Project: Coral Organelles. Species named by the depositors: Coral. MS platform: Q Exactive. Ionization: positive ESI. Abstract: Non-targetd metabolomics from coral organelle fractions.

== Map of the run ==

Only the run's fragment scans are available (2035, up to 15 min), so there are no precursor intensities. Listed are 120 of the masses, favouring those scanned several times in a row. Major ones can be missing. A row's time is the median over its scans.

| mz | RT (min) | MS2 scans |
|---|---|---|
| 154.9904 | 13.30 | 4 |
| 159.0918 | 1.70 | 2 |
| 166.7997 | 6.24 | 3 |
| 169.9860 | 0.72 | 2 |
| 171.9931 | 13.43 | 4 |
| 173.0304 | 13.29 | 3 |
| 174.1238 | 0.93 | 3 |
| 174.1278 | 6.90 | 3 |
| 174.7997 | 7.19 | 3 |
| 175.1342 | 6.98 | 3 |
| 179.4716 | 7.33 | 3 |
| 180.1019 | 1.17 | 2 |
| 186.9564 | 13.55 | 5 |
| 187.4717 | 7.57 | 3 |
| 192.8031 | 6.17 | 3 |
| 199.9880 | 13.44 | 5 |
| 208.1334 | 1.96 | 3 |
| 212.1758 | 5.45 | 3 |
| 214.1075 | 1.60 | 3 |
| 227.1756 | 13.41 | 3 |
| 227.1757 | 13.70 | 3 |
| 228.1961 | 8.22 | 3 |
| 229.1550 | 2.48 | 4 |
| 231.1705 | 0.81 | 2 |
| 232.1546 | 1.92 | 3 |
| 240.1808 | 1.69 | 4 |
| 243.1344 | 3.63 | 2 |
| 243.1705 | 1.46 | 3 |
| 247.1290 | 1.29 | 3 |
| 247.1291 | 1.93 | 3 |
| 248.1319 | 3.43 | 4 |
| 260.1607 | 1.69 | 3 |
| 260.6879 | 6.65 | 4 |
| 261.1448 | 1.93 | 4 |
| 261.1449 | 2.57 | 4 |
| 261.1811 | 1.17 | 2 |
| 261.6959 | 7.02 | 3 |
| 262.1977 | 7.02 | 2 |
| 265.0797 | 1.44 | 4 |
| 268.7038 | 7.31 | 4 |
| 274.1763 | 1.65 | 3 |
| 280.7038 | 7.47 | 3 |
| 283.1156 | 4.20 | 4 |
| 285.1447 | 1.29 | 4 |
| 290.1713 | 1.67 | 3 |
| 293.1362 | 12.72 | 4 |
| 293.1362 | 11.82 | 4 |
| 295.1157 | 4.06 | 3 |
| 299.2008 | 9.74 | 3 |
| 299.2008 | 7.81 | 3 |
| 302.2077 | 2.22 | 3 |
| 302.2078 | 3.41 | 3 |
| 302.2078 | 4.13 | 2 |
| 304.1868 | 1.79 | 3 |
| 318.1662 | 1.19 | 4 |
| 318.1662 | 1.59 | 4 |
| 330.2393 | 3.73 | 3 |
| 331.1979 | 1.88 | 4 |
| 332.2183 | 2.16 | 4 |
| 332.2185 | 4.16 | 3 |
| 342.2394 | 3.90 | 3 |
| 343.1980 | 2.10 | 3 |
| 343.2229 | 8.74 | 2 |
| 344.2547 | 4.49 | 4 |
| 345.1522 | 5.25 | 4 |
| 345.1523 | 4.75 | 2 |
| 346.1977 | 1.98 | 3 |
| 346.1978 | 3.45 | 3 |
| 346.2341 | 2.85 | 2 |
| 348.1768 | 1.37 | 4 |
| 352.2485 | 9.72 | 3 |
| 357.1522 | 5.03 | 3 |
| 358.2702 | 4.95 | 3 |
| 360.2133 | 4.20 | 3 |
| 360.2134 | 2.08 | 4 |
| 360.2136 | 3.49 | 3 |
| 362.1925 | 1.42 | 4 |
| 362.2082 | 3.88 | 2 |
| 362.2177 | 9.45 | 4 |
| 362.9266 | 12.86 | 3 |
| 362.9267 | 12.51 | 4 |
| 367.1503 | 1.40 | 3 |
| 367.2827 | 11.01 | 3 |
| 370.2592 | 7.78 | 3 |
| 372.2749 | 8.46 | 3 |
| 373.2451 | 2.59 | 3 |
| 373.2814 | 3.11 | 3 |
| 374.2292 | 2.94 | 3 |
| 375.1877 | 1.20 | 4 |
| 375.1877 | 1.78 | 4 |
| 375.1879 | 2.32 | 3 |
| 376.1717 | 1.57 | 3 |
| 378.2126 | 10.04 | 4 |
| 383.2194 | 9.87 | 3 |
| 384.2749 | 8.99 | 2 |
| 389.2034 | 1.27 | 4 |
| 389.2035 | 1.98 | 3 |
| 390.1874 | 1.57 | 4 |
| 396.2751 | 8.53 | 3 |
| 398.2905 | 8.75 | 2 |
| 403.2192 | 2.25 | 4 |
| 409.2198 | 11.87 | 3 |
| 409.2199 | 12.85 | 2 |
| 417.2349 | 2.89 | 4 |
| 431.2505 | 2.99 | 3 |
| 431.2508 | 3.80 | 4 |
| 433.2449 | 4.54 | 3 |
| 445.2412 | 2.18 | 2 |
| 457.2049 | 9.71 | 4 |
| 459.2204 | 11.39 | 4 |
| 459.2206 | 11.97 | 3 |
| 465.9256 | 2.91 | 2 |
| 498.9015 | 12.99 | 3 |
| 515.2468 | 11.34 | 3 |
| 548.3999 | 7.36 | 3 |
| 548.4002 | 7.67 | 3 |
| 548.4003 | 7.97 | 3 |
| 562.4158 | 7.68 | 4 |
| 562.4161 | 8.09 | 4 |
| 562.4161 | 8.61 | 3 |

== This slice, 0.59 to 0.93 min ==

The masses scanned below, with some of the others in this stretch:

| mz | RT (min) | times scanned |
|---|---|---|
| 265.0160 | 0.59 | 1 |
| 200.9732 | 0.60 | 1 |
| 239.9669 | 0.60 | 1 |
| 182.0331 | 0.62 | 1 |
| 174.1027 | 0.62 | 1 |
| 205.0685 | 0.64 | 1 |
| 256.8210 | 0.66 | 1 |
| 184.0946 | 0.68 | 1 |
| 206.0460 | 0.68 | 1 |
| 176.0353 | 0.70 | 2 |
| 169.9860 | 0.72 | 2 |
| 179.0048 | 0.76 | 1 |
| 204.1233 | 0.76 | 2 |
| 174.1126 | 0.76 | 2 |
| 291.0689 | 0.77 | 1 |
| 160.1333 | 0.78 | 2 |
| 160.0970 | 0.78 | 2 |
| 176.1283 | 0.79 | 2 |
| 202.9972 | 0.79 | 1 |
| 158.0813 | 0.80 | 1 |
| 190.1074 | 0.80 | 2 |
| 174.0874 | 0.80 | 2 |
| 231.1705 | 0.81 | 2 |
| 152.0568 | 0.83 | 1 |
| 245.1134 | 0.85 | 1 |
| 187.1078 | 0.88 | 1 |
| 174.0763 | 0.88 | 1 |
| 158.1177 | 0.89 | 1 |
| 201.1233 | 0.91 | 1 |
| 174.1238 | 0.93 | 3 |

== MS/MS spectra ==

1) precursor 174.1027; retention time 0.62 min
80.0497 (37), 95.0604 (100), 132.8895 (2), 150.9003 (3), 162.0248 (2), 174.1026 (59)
The ion is C10H12N3+. Estimated probability 0.99.
Annotated peaks: m/z 80.0497 C5H6N+ (C5H6N2 lost); m/z 95.0604 C5H7N2+ (C5H5N lost); m/z 174.1026 C10H12N3+ (precursor)

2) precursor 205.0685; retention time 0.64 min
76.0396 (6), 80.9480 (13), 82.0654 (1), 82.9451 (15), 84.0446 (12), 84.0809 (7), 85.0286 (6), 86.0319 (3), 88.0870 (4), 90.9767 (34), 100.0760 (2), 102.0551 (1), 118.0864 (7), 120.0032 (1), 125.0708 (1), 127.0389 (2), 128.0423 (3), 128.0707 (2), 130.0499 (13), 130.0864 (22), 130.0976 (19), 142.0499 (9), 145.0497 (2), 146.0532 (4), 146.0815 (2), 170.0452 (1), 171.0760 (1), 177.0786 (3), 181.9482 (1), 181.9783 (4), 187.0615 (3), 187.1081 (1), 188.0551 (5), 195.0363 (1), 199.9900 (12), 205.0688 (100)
By mass alone: 130.0499 C5H8NO3+, 128.0707 C6H10NO2+, 100.0760 C5H10NO+, 84.0809 C5H10N+, 84.0446 C4H6NO+, 76.0396 C2H6NO2+. Often a marker: 84.0809 (lysine or pipecolate immonium), 84.0446 (glutamate or glutamine fragment); isomers are possible.

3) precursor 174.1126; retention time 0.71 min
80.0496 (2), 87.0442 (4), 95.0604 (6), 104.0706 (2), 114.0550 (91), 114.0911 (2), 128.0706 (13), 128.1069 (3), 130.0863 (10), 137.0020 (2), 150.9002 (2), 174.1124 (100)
The ion is C8H16NO3+. Estimated probability 1.00.
Annotated peaks: m/z 87.0442 C4H7O2+ (C4H9NO lost); m/z 114.0550 C5H8NO2+ (C3H8O lost); m/z 128.0706 C6H10NO2+ (C2H6O lost); m/z 130.0863 C6H12NO2+ (C2H4O lost); m/z 174.1124 C8H16NO3+ (precursor)

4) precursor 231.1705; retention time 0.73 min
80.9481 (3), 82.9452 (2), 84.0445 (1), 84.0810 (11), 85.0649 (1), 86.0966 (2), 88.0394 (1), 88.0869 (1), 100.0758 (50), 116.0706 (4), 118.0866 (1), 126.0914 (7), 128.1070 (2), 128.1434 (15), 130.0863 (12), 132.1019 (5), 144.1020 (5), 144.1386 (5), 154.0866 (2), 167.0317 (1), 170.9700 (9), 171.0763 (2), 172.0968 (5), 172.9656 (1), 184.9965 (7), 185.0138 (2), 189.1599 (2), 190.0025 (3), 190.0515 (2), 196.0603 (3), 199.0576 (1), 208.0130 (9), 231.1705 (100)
C11H23N2O3+; most likely C11H22N2O3 as [M+H]+. No structure assigned. Estimated probability 0.80.
Annotated peaks: m/z 84.0810 C5H10N+; m/z 86.0966 C5H12N+; m/z 100.0758 C5H10NO+; m/z 116.0706 C5H10NO2+; m/z 126.0914 C7H12NO+; m/z 128.1434 C8H18N+; m/z 130.0863 C6H12NO2+; m/z 132.1019 C6H14NO2+ (C5H9NO lost); m/z 144.1020 C7H14NO2+ (C4H9NO lost); m/z 144.1386 C8H18NO+ (C3H5NO2 lost); m/z 154.0866 C8H12NO2+; m/z 172.0968 C8H14NO3+ (C3H9N lost); m/z 189.1599 C9H21N2O2+ (C2H2O lost); m/z 231.1705 C11H23N2O3+ (precursor)

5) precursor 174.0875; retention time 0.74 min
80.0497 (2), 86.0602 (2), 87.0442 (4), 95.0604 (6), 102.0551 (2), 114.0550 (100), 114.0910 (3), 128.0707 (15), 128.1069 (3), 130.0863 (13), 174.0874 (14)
C6H12N3O3+; most likely C6H11N3O3 as [M+H]+. No structure assigned. Estimated probability 0.81.
Chance of each structure for C6H11N3O3 [M+H]+: 2-oxoarginine, N=C(N)NCCCC(=O)C(=O)O (34%); not listed (66%)
Annotated peaks: m/z 87.0442 C4H7O2+ (C2H5N3O lost); m/z 95.0604 C5H7N2+ (CH5NO3 lost); m/z 114.0550 C5H8NO2+ (CH4N2O lost); m/z 174.0874 C6H12N3O3+ (precursor)

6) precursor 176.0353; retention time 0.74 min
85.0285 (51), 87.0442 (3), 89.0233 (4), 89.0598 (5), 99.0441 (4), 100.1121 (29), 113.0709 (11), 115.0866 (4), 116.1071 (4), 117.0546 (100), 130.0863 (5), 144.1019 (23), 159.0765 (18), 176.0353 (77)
Best ion formula, uncertain: C4H11NNaO3S+.

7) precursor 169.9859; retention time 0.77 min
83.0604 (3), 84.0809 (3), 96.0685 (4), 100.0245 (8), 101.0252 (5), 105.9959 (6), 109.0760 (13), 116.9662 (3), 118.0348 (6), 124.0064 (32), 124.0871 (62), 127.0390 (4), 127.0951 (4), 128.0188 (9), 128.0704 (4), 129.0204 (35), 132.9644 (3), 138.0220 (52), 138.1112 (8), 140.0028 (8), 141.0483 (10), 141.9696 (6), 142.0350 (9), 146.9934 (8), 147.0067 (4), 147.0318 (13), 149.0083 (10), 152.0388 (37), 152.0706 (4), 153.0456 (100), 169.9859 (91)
Unassigned.

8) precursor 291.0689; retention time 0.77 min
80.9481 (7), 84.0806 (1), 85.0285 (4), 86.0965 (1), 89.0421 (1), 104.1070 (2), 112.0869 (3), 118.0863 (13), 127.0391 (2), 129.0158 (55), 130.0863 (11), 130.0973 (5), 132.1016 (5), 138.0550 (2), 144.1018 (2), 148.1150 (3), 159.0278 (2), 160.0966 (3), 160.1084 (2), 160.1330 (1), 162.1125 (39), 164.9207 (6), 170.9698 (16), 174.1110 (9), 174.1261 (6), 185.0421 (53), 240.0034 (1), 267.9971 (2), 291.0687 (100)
C9H16NaO9+; most likely C9H16O9 as [M+Na]+. No structure assigned. Estimated probability 0.98.
Annotated peaks: m/z 85.0285 C4H5O2+; m/z 127.0391 C6H7O3+; m/z 129.0158 C3H6NaO4+; m/z 185.0421 C6H10NaO5+; m/z 291.0687 C9H16NaO9+ (precursor)

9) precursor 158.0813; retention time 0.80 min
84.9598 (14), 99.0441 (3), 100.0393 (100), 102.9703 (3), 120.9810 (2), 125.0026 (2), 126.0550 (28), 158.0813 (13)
The ion is C7H12NO3+. Estimated probability 0.99.
Annotated peaks: m/z 100.0393 C4H6NO2+ (C3H6O lost); m/z 126.0550 C6H8NO2+ (CH4O lost); m/z 158.0813 C7H12NO3+ (precursor)

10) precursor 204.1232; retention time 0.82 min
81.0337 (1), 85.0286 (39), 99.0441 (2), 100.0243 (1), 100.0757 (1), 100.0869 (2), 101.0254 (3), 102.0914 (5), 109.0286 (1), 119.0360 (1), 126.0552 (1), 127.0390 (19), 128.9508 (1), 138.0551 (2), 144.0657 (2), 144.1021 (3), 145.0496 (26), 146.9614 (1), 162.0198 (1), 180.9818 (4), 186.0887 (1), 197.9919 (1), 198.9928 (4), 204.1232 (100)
Losses from the precursor: C3H9N to 145.0496. By mass alone: 145.0496 C6H9O4+, 144.1021 C7H14NO2+, 144.0657 C6H10NO3+, 102.0914 C5H12NO+, 99.0441 C5H7O2+, 85.0286 C4H5O2+.

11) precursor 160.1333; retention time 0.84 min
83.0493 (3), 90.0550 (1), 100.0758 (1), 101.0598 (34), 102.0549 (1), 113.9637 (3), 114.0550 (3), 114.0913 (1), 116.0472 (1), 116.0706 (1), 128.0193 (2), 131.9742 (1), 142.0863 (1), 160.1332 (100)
The ion is C8H18NO2+. Estimated probability 0.99.
Annotated peaks: m/z 83.0493 C5H7O+; m/z 100.0758 C5H10NO+ (C3H8O lost); m/z 101.0598 C5H9O2+ (C3H9N lost); m/z 160.1332 C8H18NO2+ (precursor)

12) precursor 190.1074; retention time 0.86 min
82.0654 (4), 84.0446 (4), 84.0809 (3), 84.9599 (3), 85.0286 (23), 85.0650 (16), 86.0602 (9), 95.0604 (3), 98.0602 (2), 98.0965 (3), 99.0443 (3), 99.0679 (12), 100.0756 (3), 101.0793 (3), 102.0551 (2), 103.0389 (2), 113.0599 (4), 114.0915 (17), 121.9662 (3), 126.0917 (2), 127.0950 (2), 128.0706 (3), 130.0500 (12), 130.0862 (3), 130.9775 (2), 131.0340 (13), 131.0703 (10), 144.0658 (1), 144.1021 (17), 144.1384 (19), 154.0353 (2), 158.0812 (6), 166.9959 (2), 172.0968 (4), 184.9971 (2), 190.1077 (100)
The ion is C8H16NO4+. Estimated probability 1.00.
Annotated peaks: m/z 82.0654 C5H8N+; m/z 84.0446 C4H6NO+; m/z 84.0809 C5H10N+; m/z 85.0286 C4H5O2+; m/z 85.0650 C5H9O+; m/z 86.0602 C4H8NO+; m/z 98.0602 C5H8NO+ (C3H8O3 lost); m/z 98.0965 C6H12N+ (C2H4O4 lost); m/z 99.0443 C5H7O2+ (C3H9NO2 lost); m/z 100.0756 C5H10NO+ (C3H6O3 lost); m/z 102.0551 C4H8NO2+ (C4H8O2 lost); m/z 103.0389 C4H7O3+ (C4H9NO lost); m/z 113.0599 C6H9O2+ (C2H7NO2 lost); m/z 114.0915 C6H12NO+ (C2H4O3 lost); m/z 126.0917 C7H12NO+ (CH2O2 + H2O lost); m/z 128.0706 C6H10NO2+ (C2H6O2 lost); m/z 130.0500 C5H8NO3+ (C3H8O lost); m/z 130.0862 C6H12NO2+ (C2H4O2 lost); m/z 131.0340 C5H7O4+ (C3H9N lost); m/z 131.0703 C6H11O3+ (C2H5NO lost); m/z 144.0658 C6H10NO3+ (C2H6O lost); m/z 144.1021 C7H14NO2+ (CH2O2 lost); m/z 158.0812 C7H12NO3+ (CH4O lost); m/z 172.0968 C8H14NO3+ (H2O lost); m/z 190.1077 C8H16NO4+ (precursor)

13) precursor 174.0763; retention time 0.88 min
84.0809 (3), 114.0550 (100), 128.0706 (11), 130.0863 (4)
C7H12NO4+; most likely C7H11NO4 as [M+H]+. No structure assigned. Estimated probability 0.93.
Chance of each structure for C7H11NO4 [M+H]+: O=C(O)CCN1CCC1C(=O)O (in silico) (17%); 5-carboxymethylproline, O=C(O)CC1CCC(C(=O)O)N1 (4%); not listed (79%)
Annotated peaks: m/z 114.0550 C5H8NO2+ (C2H4O2 lost); m/z 128.0706 C6H10NO2+ (CH2O2 lost); m/z 130.0863 C6H12NO2+ (CO2 lost)

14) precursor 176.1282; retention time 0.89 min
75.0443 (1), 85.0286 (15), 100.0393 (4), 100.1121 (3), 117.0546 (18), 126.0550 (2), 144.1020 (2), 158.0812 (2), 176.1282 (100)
The ion is C8H18NO3+. Estimated probability 1.00.
Chance of each structure for C8H18NO3 [M]+: [(2R)-2-hydroxy-4-methoxy-4-oxobutyl]-trimethylazanium, COC(=O)CC(O)C[N+](C)(C)C (10%); (3-carboxy-2-methoxypropyl)-trimethylazanium, COC(CC(=O)O)C[N+](C)(C)C (3%); not listed (87%)
Annotated peaks: m/z 75.0443 C3H7O2+; m/z 85.0286 C4H5O2+; m/z 100.1121 C6H14N+ (C2H4O3 lost); m/z 117.0546 C5H9O3+ (C3H9N lost); m/z 144.1020 C7H14NO2+ (CH4O lost); m/z 176.1282 C8H18NO3+ (precursor)

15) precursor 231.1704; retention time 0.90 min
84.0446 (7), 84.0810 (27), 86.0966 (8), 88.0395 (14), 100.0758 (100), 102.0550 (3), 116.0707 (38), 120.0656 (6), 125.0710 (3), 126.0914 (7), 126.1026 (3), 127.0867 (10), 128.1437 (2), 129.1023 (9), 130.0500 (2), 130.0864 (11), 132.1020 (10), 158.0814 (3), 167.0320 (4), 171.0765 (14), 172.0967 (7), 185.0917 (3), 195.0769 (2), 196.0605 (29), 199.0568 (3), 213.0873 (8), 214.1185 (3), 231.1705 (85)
C11H23N2O3+; most likely C11H22N2O3 as [M+H]+. No structure assigned. Estimated probability 0.93. Class: Carboxylic acids and derivatives.
Annotated peaks: m/z 84.0446 C4H6NO+; m/z 84.0810 C5H10N+; m/z 86.0966 C5H12N+; m/z 88.0395 C3H6NO2+; m/z 100.0758 C5H10NO+; m/z 116.0707 C5H10NO2+; m/z 120.0656 C4H10NO3+; m/z 126.0914 C7H12NO+; m/z 127.0867 C6H11N2O+; m/z 129.1023 C6H13N2O+; m/z 130.0864 C6H12NO2+; m/z 132.1020 C6H14NO2+ (C5H9NO lost); m/z 172.0967 C8H14NO3+ (C3H9N lost); m/z 231.1705 C11H23N2O3+ (precursor)

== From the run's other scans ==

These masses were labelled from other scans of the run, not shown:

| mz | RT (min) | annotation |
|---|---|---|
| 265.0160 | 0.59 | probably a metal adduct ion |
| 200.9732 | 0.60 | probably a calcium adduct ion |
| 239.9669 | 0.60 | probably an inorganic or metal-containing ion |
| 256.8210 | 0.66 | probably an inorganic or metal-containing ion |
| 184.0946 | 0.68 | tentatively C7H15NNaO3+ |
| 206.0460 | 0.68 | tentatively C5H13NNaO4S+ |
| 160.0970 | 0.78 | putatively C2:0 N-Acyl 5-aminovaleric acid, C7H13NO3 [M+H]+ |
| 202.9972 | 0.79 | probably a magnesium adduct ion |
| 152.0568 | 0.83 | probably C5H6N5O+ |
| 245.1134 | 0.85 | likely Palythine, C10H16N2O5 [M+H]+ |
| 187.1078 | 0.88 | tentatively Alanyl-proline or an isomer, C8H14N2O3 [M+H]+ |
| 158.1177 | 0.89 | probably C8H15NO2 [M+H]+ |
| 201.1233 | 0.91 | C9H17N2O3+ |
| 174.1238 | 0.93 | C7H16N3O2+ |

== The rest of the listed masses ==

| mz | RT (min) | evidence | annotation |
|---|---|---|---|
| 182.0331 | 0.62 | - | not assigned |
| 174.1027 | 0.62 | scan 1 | C10H12N3+ |
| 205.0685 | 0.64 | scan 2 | not assigned |
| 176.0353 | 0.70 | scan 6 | tentatively C4H11NNaO3S+ |
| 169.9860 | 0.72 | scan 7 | not assigned |
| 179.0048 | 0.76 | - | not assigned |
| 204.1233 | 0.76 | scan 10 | not assigned |
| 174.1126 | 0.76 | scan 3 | C8H16NO3+ |
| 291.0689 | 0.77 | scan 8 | probably C9H16O9 [M+Na]+ |
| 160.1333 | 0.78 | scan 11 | C8H18NO2+ |
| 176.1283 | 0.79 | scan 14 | C8H18NO3+ |
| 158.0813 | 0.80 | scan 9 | C7H12NO3+ |
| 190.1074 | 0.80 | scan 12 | C8H16NO4+ |
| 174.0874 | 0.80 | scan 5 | probably C6H11N3O3 [M+H]+ |
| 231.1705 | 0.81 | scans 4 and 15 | probably C11H22N2O3 [M+H]+ |
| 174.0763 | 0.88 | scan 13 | probably C7H11NO4 [M+H]+ |